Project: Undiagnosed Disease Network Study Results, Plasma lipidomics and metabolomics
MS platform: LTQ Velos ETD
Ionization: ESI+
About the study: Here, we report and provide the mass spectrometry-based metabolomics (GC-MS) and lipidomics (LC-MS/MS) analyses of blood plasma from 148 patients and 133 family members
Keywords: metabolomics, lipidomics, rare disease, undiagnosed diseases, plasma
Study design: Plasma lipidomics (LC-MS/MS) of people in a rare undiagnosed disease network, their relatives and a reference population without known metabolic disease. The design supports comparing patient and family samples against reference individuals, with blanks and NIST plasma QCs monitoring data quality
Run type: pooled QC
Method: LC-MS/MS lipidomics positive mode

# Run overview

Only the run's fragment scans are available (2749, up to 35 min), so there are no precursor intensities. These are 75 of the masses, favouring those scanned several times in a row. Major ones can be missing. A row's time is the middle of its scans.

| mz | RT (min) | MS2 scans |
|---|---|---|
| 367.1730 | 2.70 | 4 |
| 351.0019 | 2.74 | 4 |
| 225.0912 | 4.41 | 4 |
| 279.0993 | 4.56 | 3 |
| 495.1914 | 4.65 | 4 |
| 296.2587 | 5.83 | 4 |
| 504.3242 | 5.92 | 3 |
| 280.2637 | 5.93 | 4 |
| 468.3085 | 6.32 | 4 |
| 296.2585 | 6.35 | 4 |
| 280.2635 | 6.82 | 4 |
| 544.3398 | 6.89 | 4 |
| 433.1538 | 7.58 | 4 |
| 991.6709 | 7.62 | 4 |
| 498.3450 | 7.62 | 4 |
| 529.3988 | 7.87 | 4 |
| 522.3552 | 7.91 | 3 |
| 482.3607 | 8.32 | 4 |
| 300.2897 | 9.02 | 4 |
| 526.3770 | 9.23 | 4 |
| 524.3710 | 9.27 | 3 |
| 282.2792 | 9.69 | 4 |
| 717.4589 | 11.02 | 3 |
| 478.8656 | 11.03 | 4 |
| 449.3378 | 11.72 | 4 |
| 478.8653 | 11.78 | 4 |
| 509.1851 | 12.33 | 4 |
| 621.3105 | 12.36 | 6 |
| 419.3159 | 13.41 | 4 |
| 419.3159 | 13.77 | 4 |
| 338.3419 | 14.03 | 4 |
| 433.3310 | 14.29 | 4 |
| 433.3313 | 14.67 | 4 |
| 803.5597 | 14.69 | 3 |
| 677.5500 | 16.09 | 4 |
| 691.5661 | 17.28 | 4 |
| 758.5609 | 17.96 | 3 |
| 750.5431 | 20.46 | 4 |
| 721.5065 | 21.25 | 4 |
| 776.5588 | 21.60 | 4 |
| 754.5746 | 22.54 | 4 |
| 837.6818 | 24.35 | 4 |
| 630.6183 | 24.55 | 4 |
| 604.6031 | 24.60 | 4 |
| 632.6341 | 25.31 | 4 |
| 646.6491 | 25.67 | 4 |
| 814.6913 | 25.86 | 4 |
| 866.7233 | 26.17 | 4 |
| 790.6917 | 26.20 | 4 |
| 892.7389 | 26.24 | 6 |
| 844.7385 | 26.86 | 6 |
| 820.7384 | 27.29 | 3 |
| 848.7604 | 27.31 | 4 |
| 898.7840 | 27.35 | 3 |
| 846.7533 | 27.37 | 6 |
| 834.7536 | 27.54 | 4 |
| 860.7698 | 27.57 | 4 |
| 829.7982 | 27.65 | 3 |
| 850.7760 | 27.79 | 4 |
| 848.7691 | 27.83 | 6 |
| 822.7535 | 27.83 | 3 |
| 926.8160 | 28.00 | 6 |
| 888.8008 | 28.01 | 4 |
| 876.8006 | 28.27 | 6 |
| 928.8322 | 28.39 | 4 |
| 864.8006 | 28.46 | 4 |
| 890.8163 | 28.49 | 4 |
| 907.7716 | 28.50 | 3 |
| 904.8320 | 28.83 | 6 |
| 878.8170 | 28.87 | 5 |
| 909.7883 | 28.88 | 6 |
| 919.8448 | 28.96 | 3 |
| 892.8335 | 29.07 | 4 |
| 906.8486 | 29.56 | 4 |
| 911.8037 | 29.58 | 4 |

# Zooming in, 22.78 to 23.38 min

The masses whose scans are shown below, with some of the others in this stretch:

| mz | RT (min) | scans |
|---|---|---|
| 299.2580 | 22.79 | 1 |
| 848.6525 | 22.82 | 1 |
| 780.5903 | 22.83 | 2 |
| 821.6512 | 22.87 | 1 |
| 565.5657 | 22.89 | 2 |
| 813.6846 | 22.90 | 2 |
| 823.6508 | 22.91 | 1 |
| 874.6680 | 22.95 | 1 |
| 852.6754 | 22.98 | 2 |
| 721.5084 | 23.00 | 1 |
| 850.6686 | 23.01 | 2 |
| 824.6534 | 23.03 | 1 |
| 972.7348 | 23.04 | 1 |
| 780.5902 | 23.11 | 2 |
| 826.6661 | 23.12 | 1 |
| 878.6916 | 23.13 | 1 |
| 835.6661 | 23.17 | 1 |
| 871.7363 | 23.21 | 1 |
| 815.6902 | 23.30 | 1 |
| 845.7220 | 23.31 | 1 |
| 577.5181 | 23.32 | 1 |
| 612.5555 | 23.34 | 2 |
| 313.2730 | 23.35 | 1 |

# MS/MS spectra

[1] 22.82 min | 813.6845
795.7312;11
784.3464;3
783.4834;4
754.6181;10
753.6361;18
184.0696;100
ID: The ion is C47H94N2O6P+.

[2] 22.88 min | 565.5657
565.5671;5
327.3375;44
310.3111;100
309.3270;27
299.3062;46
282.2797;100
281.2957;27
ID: [M+H]+ of C36H72N2O2; probably N-[2-(hexadecanoylamino)ethyl]octadecanamide, CCCCCCCCCCCCCCCCCC(=O)NCCNC(=O)CCCCCCCCCCCCCCC or a near isomer. (p = 0.73).
Peaks: 565.5671 = C36H73N2O2+ precursor | 327.3375 = C20H43N2O+ | 310.3111 = C20H40NO+ | 309.3270 = C20H41N2+ | 299.3062 = C18H39N2O+ | 282.2797 = C18H36NO+ | 281.2957 = C18H37N2+

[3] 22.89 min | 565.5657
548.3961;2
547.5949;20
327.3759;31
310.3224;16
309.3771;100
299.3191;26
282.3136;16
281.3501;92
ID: Best ion formula, uncertain: C36H73N2O2+. A better scan would help confirm this. Much of the strong signal is not assigned to this ion.

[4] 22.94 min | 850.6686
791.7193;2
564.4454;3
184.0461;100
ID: Best ion formula, uncertain: C50H93NO7P+. A better scan would help confirm this.

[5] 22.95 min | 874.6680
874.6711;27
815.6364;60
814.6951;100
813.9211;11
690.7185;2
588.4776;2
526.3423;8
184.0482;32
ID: Best ion formula, uncertain: C52H93NO7P+. A better scan would help confirm this.

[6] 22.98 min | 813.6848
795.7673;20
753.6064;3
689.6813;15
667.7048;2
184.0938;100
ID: Best ion formula, uncertain: C47H94N2O6P+. A better scan would help confirm this.

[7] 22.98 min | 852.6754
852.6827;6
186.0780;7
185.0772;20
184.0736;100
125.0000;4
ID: Probably PC O-42:5, C50H92NO7P, as [M+H]+. The selected precursor is its M+2 isotope peak. (p = 0.75)

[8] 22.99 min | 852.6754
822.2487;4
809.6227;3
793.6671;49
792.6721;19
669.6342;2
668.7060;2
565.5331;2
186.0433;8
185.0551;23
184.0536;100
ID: Best ion formula, uncertain: C50H93NO7P+. The selected precursor is its M+2 isotope peak.

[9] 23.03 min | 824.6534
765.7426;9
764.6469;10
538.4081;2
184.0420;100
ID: Best ion formula, uncertain: C48H91NO7P+. A better scan would help confirm this.

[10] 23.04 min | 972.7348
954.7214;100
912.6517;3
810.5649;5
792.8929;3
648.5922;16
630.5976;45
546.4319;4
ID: Tentatively the lipid Hex2Cer 42:2;O2 (C54H101NO13, [M+H]+). (p = 0.67).
Peaks: 954.7214 = C54H100NO12+ (loss of H2O) | 648.5922 = C41H78NO4+ | 630.5976 = C42H78O3+•

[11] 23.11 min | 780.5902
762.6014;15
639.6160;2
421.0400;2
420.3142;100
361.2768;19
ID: Best ion formula, uncertain: C45H83NO7P+. (p = 0.73).
Peaks: 361.2768 = C26H35N+•

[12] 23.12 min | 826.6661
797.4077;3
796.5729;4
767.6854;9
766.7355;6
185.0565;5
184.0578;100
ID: Best ion formula, uncertain: C48H93NO7P+. A better scan would help confirm this.

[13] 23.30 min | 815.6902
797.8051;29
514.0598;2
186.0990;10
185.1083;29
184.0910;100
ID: Best ion formula, uncertain: C47H94N2O6P+. The selected precursor is its M+2 isotope peak.

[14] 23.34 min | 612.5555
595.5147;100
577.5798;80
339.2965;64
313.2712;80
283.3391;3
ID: Best ion formula, uncertain: C37H74NO5+.

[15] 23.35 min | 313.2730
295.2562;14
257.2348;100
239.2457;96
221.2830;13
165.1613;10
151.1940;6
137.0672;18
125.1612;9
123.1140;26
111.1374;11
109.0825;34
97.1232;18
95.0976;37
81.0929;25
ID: The ion is C19H37O3+. A better scan would help confirm this.

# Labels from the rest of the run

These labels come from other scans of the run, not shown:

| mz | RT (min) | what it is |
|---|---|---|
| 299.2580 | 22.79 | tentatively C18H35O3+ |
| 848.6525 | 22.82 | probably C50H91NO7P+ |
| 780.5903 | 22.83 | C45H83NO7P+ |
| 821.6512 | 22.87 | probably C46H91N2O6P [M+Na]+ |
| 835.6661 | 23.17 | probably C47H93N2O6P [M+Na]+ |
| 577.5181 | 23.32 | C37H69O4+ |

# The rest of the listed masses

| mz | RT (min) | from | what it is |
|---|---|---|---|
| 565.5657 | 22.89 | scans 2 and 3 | likely N-[2-(hexadecanoylamino)ethyl]octadecanamide or an isomer, C36H72N2O2 [M+H]+, usually a lab contaminant |
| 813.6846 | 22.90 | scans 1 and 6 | probably C47H94N2O6P+ |
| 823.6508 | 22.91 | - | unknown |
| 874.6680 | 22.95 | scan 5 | tentatively C52H93NO7P+ |
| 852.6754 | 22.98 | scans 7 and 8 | perhaps an isotope peak of C50H93NO7P+ |
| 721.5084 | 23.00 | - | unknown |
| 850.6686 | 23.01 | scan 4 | tentatively C50H93NO7P+ |
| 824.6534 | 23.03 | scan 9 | tentatively C48H91NO7P+ |
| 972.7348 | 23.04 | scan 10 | tentatively Hex2Cer 42:2;O2, C54H101NO13 [M+H]+ |
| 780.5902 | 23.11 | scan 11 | tentatively C45H83NO7P+ |
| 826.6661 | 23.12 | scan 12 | tentatively C48H93NO7P+ |
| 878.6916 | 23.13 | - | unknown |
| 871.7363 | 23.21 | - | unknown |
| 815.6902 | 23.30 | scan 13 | perhaps an isotope peak of C47H94N2O6P+ |
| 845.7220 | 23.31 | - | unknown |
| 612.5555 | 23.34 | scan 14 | tentatively C37H74NO5+ |
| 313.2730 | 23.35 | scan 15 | probably C19H37O3+ |